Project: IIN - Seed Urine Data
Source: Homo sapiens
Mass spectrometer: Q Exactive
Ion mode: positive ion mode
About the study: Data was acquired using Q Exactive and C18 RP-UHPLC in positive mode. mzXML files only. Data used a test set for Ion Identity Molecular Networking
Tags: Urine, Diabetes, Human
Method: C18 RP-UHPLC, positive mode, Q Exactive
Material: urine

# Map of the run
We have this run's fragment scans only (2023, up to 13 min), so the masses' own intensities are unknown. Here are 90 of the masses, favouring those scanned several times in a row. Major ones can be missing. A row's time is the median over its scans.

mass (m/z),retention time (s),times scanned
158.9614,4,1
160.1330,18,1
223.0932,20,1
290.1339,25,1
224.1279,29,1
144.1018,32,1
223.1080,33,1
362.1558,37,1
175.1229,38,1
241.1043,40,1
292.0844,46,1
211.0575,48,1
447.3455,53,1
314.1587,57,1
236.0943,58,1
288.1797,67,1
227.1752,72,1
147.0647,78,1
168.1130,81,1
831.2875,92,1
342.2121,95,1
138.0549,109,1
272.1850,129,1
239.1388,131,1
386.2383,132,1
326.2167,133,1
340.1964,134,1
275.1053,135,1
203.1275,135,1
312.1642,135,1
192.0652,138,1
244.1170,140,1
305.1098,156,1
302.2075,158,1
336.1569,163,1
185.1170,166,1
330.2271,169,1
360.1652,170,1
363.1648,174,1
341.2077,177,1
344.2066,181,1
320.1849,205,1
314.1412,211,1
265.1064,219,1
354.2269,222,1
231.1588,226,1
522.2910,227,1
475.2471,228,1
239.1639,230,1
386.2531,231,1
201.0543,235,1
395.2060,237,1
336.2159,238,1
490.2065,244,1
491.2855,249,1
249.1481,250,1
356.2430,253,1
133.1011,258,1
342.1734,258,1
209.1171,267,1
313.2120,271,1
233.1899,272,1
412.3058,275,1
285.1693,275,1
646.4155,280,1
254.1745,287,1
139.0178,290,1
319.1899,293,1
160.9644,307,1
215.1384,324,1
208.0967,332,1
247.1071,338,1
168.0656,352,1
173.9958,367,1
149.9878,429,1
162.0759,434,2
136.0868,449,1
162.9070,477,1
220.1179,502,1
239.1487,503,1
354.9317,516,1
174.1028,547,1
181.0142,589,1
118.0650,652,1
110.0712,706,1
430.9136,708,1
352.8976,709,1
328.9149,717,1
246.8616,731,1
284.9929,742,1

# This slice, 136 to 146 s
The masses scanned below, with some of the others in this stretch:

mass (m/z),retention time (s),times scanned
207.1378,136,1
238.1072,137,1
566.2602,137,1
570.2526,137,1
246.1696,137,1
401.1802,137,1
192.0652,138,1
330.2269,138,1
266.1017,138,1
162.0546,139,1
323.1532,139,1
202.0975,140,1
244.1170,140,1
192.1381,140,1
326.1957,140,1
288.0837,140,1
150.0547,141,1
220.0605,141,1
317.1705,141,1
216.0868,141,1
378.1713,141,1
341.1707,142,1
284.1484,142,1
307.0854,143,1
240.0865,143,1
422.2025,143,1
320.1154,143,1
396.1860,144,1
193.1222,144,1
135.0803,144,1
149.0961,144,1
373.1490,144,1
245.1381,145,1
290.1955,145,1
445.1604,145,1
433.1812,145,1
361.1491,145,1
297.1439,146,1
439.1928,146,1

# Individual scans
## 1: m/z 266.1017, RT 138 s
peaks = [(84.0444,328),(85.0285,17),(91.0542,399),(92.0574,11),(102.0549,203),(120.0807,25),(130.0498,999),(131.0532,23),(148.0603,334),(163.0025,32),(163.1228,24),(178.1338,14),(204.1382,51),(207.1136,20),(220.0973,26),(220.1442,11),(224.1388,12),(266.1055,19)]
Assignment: Putatively N-Phenylacetylglutamic acid (C13H15NO5, [M+H]+): O=C(O)CCC(NC(=O)Cc1ccccc1)C(=O)O.
Annotated peaks: 84.0444 = C4H6NO+ | 85.0285 = C4H5O2+ | 91.0542 = C7H7+ benzyl/tropylium | 102.0549 = C4H8NO2+ | 130.0498 = C5H8NO3+ | 148.0603 = C5H10NO4+ | 220.0973 = C12H14NO3+ (loss of CH2O2)

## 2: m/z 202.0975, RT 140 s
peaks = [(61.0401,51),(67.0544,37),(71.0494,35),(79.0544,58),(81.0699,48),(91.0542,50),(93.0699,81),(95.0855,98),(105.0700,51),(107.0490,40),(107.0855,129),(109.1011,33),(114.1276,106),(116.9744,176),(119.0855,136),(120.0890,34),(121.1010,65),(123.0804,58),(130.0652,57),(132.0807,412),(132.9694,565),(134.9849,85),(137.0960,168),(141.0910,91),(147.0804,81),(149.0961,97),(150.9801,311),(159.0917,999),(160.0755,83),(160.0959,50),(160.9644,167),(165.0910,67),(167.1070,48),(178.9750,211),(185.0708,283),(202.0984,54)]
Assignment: Best ion formula, uncertain: C11H12N3O+. Confidence 0.76.
Annotated peaks: 79.0544 = C6H7+ | 81.0699 = C6H9+ | 91.0542 = C7H7+ | 93.0699 = C7H9+ | 105.0700 = C8H9+ (loss of C3H3N3O) | 107.0490 = C7H7O+ (loss of C4H5N3) | 107.0855 = C8H11+ (loss of C3HN3O) | 119.0855 = C9H11+ (loss of C2HN3O) | 130.0652 = C9H8N+ (loss of C2H4N2O) | 132.0807 = C9H10N+ (loss of C2H2N2O) | 147.0804 = C10H11O+ (loss of CHN3) | 159.0917 = C10H11N2+ (loss of HNCO) | 160.0755 = C10H10NO+ (loss of CH2N2) | 185.0708 = C11H9N2O+ (loss of NH3) | 202.0984 = precursor

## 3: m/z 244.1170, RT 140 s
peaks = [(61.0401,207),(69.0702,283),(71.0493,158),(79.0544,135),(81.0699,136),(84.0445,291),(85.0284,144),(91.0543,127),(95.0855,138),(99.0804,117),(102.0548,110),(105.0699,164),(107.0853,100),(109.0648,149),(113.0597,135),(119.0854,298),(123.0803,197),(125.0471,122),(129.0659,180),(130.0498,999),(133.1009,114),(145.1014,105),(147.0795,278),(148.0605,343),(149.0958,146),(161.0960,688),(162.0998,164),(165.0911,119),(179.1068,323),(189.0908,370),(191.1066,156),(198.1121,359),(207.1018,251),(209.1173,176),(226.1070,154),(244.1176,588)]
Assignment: Losses from the precursor: H2O to 226.1070, CH2O2 to 198.1121. By mass alone: 145.1014 C11H13+, 133.1009 C10H13+, 130.0498 C5H8NO3+, 119.0854 C9H11+, 113.0597 C6H9O2+, 109.0648 C7H9O+, 107.0853 C8H11+, 105.0699 C8H9+, 102.0548 C4H8NO2+, 99.0804 C6H11O+, 95.0855 C7H11+, 91.0543 C7H7+, 85.0284 C4H5O2+, 84.0445 C4H6NO+, 81.0699 C6H9+, 79.0544 C6H7+, 71.0493 C4H7O+, 69.0702 C5H9+. Often a marker: 84.0445 (glutamate or glutamine fragment); isomers are possible. No confident formula. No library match.

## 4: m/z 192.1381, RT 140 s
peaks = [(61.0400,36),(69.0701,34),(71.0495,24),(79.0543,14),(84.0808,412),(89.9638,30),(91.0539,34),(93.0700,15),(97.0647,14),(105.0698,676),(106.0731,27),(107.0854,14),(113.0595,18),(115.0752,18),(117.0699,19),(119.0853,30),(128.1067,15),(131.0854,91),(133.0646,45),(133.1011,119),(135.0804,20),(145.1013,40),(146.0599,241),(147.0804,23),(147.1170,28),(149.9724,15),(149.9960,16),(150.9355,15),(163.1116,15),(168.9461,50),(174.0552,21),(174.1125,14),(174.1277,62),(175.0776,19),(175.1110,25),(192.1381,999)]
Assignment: Ion formula C12H18NO+; adduct and structure open. Confidence 0.99.
Annotated peaks: 69.0701 = C5H9+ | 84.0808 = C5H10N+ | 91.0539 = C7H7+ | 105.0698 = C8H9+ (loss of C4H9NO) | 119.0853 = C9H11+ (loss of C3H7NO) | 131.0854 = C10H11+ (loss of C2H7NO) | 133.0646 = C9H9O+ (loss of C3H9N) | 133.1011 = C10H13+ (loss of C2H5NO) | 145.1013 = C11H13+ (loss of CH5NO) | 147.1170 = C11H15+ (loss of CH3NO) | 174.1277 = C12H16N+ (loss of H2O) | 192.1381 = precursor

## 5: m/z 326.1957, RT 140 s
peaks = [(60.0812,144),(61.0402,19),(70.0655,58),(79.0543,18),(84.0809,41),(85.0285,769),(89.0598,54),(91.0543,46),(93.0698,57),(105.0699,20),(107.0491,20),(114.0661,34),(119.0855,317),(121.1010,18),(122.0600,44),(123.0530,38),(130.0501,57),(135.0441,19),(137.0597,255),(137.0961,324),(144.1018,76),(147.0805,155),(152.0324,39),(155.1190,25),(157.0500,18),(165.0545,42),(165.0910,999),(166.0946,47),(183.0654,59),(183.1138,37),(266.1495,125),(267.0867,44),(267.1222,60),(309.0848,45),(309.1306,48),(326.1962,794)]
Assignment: Lipid: CAR 10:3;O (C17H27NO5, [M+H]+). Only the carbons, unsaturation and extra oxygens of the chain are known.
Annotated peaks: 60.0812 = C3H10N+ | 70.0655 = C4H8N+ | 84.0809 = C5H10N+ | 85.0285 = C4H5O2+ | 91.0543 = C7H7+ | 93.0698 = C7H9+ | 119.0855 = C9H11+ | 122.0600 = C7H8NO+ | 130.0501 = C5H8NO3+ | 137.0597 = C8H9O2+ | 137.0961 = C9H13O+ | 144.1018 = C7H14NO2+ | 147.0805 = C10H11O+ | 165.0545 = C9H9O3+ | 165.0910 = C10H13O2+ | 183.0654 = C9H11O4+ | 267.1222 = C14H19O5+ (loss of C3H9N) | 326.1962 = precursor

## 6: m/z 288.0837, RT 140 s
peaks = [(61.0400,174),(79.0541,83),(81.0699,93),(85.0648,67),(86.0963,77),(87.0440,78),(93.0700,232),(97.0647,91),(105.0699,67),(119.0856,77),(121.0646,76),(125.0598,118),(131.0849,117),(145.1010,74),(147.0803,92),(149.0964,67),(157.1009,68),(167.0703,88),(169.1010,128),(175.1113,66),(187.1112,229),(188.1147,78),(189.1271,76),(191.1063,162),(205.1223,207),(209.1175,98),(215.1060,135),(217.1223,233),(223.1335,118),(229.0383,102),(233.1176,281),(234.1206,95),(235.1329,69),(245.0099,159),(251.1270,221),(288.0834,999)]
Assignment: Appears at about the same time as scan 1, and together they fit one molecule, C13H15NO5, as [M+H]+ there and [M+Na]+ here. So this ion is probably C13H15NNaO5+.

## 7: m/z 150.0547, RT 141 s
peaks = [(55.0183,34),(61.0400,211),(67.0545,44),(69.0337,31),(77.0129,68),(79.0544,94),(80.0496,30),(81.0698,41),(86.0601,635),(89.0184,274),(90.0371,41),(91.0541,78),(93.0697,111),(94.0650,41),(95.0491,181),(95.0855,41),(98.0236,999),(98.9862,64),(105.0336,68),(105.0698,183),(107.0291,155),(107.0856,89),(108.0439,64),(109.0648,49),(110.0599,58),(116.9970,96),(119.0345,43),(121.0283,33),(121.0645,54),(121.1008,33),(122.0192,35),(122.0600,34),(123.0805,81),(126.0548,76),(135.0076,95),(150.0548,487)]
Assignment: Best ion formula, uncertain: C8H8NO2+. Possibly formed in the source.

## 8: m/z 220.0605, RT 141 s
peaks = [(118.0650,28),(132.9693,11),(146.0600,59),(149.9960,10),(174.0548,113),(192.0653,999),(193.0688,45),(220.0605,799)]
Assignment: Tentatively 4-hydroxy-8-methoxyquinoline-2-carboxylic acid, COc1cccc2c(O)cc(C(=O)O)nc12 (C11H9NO4, [M+H]+). Confidence 0.56.
Annotated peaks: 146.0600 = C9H8NO+ (loss of C2H2O3) | 174.0548 = C10H8NO2+ (loss of CH2O2) | 192.0653 = C10H10NO3+ (loss of CO) | 220.0605 = precursor
Ranked candidates for C11H9NO4 [M+H]+: 4-hydroxy-8-methoxyquinoline-2-carboxylic acid, COc1cccc2c(O)cc(C(=O)O)nc12 (0.56) | not listed (0.44)

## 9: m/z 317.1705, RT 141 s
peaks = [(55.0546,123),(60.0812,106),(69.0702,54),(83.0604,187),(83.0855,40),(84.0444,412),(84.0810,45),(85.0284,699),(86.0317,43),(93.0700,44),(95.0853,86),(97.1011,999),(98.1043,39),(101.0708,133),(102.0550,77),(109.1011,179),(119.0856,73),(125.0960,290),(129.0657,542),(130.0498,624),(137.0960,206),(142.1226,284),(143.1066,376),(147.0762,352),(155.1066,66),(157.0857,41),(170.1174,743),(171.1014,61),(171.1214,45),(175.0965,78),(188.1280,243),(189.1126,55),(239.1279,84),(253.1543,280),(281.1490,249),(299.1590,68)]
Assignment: Likely formula C14H24N2O6 ([M+H]+, ion C14H25N2O6+). Confidence 1.00. Class: Carboxylic acids and derivatives.
Annotated peaks: 55.0546 = C4H7+ | 60.0812 = C3H10N+ | 69.0702 = C5H9+ | 83.0604 = C4H7N2+ | 84.0444 = C4H6NO+ | 84.0810 = C5H10N+ | 85.0284 = C4H5O2+ | 93.0700 = C7H9+ | 95.0853 = C7H11+ | 97.1011 = C7H13+ | 101.0708 = C4H9N2O+ | 102.0550 = C4H8NO2+ | 109.1011 = C8H13+ | 119.0856 = C9H11+ | 125.0960 = C8H13O+ | 129.0657 = C5H9N2O2+ | 130.0498 = C5H8NO3+ | 137.0960 = C9H13O+ | 142.1226 = C8H16NO+ | 143.1066 = C8H15O2+ | 147.0762 = C5H11N2O3+ | 155.1066 = C9H15O2+ | 157.0857 = C8H13O3+ | 170.1174 = C9H16NO2+ | 171.1014 = C9H15O3+ | 175.0965 = C8H15O4+ | 188.1280 = C9H18NO3+ | 189.1126 = C9H17O4+ | 239.1279 = C13H19O4+ (loss of CH6N2O2) | 253.1543 = C13H21N2O3+ (loss of CH2O2 + H2O) | 281.1490 = C14H21N2O4+ (loss of 2 H2O) | 299.1590 = C14H23N2O5+ (loss of H2O)

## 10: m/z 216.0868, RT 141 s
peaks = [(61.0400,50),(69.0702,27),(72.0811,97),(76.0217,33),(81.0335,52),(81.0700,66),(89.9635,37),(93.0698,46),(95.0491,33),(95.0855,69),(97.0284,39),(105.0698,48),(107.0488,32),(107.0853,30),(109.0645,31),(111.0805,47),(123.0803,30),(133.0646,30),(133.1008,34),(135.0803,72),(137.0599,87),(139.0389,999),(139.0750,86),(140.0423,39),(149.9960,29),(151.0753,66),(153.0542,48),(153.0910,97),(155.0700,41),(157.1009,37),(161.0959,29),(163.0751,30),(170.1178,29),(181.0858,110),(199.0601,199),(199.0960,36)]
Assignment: Likely formula C9H10O5 ([M+NH4]+, ion C9H14NO5+). Confidence 0.92.
Annotated peaks: 81.0335 = C5H5O+ | 81.0700 = C6H9+ | 93.0698 = C7H9+ | 95.0855 = C7H11+ | 105.0698 = C8H9+ | 111.0805 = C7H11O+ | 137.0599 = C8H9O2+ (loss of CH5NO3) | 139.0389 = C7H7O3+ (loss of C2H7NO2) | 139.0750 = C8H11O2+ (loss of CH3NO3) | 153.0542 = C8H9O3+ (loss of CH5NO2) | 155.0700 = C8H11O3+ (loss of CH3NO2) | 199.0601 = C9H11O5+ (loss of NH3)

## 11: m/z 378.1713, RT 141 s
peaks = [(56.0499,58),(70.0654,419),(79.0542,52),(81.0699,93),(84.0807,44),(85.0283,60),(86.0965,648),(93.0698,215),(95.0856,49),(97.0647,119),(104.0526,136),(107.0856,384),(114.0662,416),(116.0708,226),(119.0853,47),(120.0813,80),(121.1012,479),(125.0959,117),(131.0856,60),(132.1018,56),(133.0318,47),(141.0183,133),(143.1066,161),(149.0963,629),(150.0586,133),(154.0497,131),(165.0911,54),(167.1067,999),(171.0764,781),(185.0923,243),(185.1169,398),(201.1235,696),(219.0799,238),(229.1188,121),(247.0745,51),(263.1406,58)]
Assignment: Best ion formula, uncertain: C15H28N3O6S+. Confidence 0.51.
Annotated peaks: 56.0499 = C3H6N+ | 70.0654 = C4H8N+ | 79.0542 = C6H7+ | 81.0699 = C6H9+ | 84.0807 = C5H10N+ | 85.0283 = C4H5O2+ | 86.0965 = C5H12N+ | 93.0698 = C7H9+ | 95.0856 = C7H11+ | 97.0647 = C6H9O+ | 104.0526 = C4H10NS+ | 107.0856 = C8H11+ | 114.0662 = C4H8N3O+ | 116.0708 = C5H10NO2+ | 119.0853 = C9H11+ | 120.0813 = C8H10N+ | 121.1012 = C9H13+ | 125.0959 = C8H13O+ | 131.0856 = C10H11+ | 132.1018 = C6H14NO2+ | 133.0318 = C5H9O2S+ | 141.0183 = C6H5O4+ | 143.1066 = C8H15O2+ | 149.0963 = C10H13O+ | 150.0586 = C5H12NO2S+ | 154.0497 = C7H8NO3+ | 165.0911 = C10H13O2+ | 167.1067 = C10H15O2+ | 171.0764 = C7H11N2O3+ | 185.0923 = C8H13N2O3+ | 185.1169 = C10H17O3+ | 201.1235 = C9H17N2O3+ | 219.0799 = C8H15N2O3S+ | 229.1188 = C10H17N2O4+ | 247.0745 = C9H15N2O4S+

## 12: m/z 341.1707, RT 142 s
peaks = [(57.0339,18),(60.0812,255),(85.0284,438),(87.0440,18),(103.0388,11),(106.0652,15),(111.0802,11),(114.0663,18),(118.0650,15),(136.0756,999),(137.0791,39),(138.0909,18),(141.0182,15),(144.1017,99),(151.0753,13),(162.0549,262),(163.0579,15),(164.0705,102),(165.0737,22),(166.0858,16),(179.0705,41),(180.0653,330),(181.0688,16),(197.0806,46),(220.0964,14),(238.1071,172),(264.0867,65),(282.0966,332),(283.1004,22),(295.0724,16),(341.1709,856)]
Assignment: Best ion formula, uncertain: C16H25N2O6+. Confidence 0.66.
Annotated peaks: 60.0812 = C3H10N+ | 85.0284 = C4H5O2+ | 136.0756 = C8H10NO+ | 144.1017 = C7H14NO2+ | 162.0549 = C9H8NO2+ | 164.0705 = C9H10NO2+ | 179.0705 = C10H11O3+ | 180.0653 = C9H10NO3+ | 197.0806 = C10H13O4+ | 238.1071 = C12H16NO4+ | 264.0867 = C13H14NO5+ | 282.0966 = C13H16NO6+ (loss of C3H9N) | 341.1709 = precursor

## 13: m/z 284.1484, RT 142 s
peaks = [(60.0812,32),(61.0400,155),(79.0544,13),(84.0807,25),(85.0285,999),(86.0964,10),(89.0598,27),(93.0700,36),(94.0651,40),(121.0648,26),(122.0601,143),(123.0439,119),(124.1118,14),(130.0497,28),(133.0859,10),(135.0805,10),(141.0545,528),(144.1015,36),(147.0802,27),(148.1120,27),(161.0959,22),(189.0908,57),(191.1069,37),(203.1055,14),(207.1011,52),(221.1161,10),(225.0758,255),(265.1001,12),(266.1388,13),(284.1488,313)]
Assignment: C14H22NO5+ fits the precursor's mass; [M+H]+ of C14H21NO5. Structure not assigned.
Annotated peaks: 85.0285 = C4H5O2+ | 94.0651 = C6H8N+ | 122.0601 = C7H8NO+ | 123.0439 = C7H7O2+ | 141.0545 = C7H9O3+ | 189.0908 = C12H13O2+ | 207.1011 = C12H15O3+ (loss of C2H7NO2) | 225.0758 = C11H13O5+ (loss of C3H9N) | 284.1488 = precursor

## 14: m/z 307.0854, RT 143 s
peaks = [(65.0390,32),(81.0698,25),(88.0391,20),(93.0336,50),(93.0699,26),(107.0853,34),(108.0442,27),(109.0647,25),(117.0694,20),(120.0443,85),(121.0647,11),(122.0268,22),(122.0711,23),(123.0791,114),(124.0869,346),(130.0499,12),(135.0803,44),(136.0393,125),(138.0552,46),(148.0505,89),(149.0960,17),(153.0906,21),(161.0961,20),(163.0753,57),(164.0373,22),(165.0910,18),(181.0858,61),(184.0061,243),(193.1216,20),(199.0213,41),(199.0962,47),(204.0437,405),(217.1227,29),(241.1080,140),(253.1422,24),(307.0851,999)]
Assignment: Likely Cc1cc(C)nc(NS(=O)(=O)c2ccc(NC=O)cc2)n1 (C13H14N4O3S, [M+H]+). Confidence 0.70.
Annotated peaks: 65.0390 = C5H5+ | 81.0698 = C6H9+ | 88.0391 = C3H6NO2+ | 93.0336 = C6H5O+ | 93.0699 = C7H9+ | 107.0853 = C8H11+ | 108.0442 = C6H6NO+ | 109.0647 = C7H9O+ | 117.0694 = C9H9+ | 120.0443 = C7H6NO+ | 122.0268 = C3H8NO2S+ | 122.0711 = C6H8N3+ | 123.0791 = C6H9N3+• | 124.0869 = C6H10N3+ | 135.0803 = C9H11O+ | 136.0393 = C7H6NO2+ | 138.0552 = C7H8NO2+ | 148.0505 = C7H6N3O+ | 149.0960 = C10H13O+ | 153.0906 = C9H13O2+ | 161.0961 = C11H13O+ | 163.0753 = C10H11O2+ | 164.0373 = C5H10NO3S+ | 165.0910 = C10H13O2+ | 181.0858 = C10H13O3+ | 184.0061 = C7H6NO3S+ | 204.0437 = C6H10N3O3S+ | 241.1080 = C13H13N4O+ (loss of H2O2S) | 307.0851 = precursor
Ranked candidates for C13H14N4O3S [M+H]+: Cc1cc(C)nc(NS(=O)(=O)c2ccc(NC=O)cc2)n1 (0.70) | not listed (0.30)

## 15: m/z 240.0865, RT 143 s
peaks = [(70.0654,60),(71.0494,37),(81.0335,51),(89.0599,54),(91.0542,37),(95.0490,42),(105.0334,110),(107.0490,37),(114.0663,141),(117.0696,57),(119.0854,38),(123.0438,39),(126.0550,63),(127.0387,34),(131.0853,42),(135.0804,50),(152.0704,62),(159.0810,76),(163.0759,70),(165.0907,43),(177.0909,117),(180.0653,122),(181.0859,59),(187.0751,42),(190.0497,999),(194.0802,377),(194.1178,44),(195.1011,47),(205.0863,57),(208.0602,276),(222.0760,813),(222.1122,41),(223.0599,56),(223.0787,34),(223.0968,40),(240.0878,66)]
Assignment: Likely formula C11H13NO5 ([M+H]+, ion C11H14NO5+). Confidence 0.97.
Annotated peaks: 70.0654 = C4H8N+ | 81.0335 = C5H5O+ | 89.0599 = C4H9O2+ | 95.0490 = C6H7O+ | 105.0334 = C7H5O+ | 117.0696 = C9H9+ | 126.0550 = C6H8NO2+ | 131.0853 = C10H11+ | 135.0804 = C9H11O+ | 152.0704 = C8H10NO2+ (loss of C3H4O3) | 163.0759 = C10H11O2+ (loss of CH3NO3) | 165.0907 = C10H13O2+ (loss of CHNO3) | 180.0653 = C9H10NO3+ (loss of C2H4O2) | 181.0859 = C10H13O3+ (loss of CHNO2) | 190.0497 = C10H8NO3+ | 194.0802 = C10H12NO3+ (loss of CH2O2) | 208.0602 = C10H10NO4+ (loss of CH4O) | 222.0760 = C11H12NO4+ (loss of H2O) | 223.0599 = C11H11O5+ (loss of NH3) | 240.0878 = precursor

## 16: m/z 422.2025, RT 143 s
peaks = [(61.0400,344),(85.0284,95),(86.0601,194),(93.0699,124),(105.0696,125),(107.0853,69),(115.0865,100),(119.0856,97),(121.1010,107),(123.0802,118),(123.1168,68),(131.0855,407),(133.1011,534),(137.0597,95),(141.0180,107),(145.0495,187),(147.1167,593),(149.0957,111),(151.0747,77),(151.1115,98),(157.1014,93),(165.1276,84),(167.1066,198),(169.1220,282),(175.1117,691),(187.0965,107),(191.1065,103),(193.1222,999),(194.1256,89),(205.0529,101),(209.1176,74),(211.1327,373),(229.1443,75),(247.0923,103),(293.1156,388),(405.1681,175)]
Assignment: Likely formula C18H28O10 ([M+NH4]+, ion C18H32NO10+). Confidence 0.94.
Annotated peaks: 85.0284 = C4H5O2+ | 93.0699 = C7H9+ | 105.0696 = C8H9+ | 107.0853 = C8H11+ | 119.0856 = C9H11+ | 121.1010 = C9H13+ | 123.0802 = C8H11O+ | 123.1168 = C9H15+ | 131.0855 = C10H11+ | 133.1011 = C10H13+ | 137.0597 = C8H9O2+ | 141.0180 = C6H5O4+ | 145.0495 = C6H9O4+ | 147.1167 = C11H15+ | 149.0957 = C10H13O+ | 151.0747 = C9H11O2+ | 151.1115 = C10H15O+ | 157.1014 = C12H13+ | 165.1276 = C11H17O+ | 167.1066 = C10H15O2+ | 169.1220 = C10H17O2+ | 175.1117 = C12H15O+ | 187.0965 = C9H15O4+ | 191.1065 = C12H15O2+ | 193.1222 = C12H17O2+ | 209.1176 = C12H17O3+ | 211.1327 = C12H19O3+ | 229.1443 = C12H21O4+

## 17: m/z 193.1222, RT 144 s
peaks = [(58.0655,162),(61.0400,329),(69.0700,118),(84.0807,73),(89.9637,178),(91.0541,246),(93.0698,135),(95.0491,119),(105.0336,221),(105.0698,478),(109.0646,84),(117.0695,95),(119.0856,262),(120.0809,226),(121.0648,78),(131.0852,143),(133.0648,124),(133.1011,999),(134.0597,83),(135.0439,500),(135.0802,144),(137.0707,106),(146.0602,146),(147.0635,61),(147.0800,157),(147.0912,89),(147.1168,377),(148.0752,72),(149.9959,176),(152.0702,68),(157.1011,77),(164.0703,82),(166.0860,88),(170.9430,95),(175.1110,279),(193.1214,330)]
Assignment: Losses from the precursor: H2O to 175.1110, CH2O2 to 147.1168, C2H6O to 147.0800, C2H4O2 to 133.1011. By mass alone: 147.1168 C11H15+, 147.0912 C9H11N2+, 133.1011 C10H13+, 131.0852 C10H11+, 121.0648 C8H9O+, 120.0809 C8H10N+, 119.0856 C9H11+, 117.0695 C9H9+, 109.0646 C7H9O+, 105.0698 C8H9+, 95.0491 C6H7O+, 93.0698 C7H9+, 91.0541 C7H7+, 84.0807 C5H10N+, 69.0700 C5H9+, 58.0655 C3H8N+. Often a marker: 120.0809 (phenylalanine immonium), 91.0541 (benzyl or tropylium); isomers are possible. No confident formula. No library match.

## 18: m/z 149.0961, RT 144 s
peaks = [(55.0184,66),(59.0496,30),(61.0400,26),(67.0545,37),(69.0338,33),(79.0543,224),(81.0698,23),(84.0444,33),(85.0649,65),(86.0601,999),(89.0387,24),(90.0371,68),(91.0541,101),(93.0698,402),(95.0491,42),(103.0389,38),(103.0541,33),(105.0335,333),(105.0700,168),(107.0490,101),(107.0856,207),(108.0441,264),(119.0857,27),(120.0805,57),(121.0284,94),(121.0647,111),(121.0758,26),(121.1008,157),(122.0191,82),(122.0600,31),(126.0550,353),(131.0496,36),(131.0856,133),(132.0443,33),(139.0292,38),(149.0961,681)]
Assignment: Ion formula C10H13O+; adduct and structure open. Confidence 1.00.
Annotated peaks: 55.0184 = C3H3O+ (loss of C7H10) | 79.0543 = C6H7+ (loss of C4H6O) | 85.0649 = C5H9O+ (loss of C5H4) | 91.0541 = C7H7+ (loss of C3H6O) | 93.0698 = C7H9+ (loss of C3H4O) | 95.0491 = C6H7O+ (loss of C4H6) | 105.0335 = C7H5O+ (loss of C3H8) | 105.0700 = C8H9+ (loss of C2H4O) | 107.0490 = C7H7O+ (loss of C3H6) | 107.0856 = C8H11+ (loss of C2H2O) | 121.0647 = C8H9O+ (loss of C2H4) | 121.1008 = C9H13+ (loss of CO) | 131.0856 = C10H11+ (loss of H2O) | 149.0961 = precursor

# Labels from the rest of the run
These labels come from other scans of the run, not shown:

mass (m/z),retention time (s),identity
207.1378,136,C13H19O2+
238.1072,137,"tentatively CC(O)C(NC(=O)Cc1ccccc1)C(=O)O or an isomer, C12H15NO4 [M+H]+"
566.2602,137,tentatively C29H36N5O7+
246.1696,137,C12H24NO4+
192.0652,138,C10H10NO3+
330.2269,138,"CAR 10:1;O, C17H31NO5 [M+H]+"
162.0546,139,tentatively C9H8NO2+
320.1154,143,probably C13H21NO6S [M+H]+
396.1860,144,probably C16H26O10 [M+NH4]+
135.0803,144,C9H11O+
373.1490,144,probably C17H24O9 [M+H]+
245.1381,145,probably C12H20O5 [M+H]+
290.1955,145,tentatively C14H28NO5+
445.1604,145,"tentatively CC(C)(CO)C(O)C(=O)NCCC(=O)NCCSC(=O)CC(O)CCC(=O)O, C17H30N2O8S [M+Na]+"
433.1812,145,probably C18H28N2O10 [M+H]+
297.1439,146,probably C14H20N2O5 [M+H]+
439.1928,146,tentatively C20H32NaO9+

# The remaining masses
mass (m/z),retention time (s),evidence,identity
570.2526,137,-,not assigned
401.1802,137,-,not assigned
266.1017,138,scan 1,"putatively N-Phenylacetylglutamic acid, C13H15NO5 [M+H]+"
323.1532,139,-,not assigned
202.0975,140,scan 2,tentatively C11H12N3O+
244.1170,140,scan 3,not assigned
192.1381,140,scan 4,C12H18NO+
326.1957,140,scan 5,"CAR 10:3;O, C17H27NO5 [M+H]+"
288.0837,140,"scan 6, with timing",probably [M+Na]+ of the molecule that gives 266.1017 (putatively N-Phenylacetylglutamic acid)
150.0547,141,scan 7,tentatively C8H8NO2+
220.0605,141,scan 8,"tentatively 4-hydroxy-8-methoxyquinoline-2-carboxylic acid, C11H9NO4 [M+H]+"
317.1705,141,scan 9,probably C14H24N2O6 [M+H]+
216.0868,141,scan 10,probably C9H10O5 [M+NH4]+
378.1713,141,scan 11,tentatively C15H28N3O6S+
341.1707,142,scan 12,tentatively C16H25N2O6+
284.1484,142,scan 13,probably C14H21NO5 [M+H]+
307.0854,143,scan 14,"likely Cc1cc(C)nc(NS(=O)(=O)c2ccc(NC=O)cc2)n1, C13H14N4O3S [M+H]+"
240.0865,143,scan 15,probably C11H13NO5 [M+H]+
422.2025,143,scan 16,probably C18H28O10 [M+NH4]+
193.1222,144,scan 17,not assigned
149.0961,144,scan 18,C10H13O+
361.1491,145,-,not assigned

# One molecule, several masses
- At 138 s, 2 masses probably come from one molecule, putatively N-Phenylacetylglutamic acid (C13H15NO5): 266.1017 [M+H]+ and 288.0837 [M+Na]+.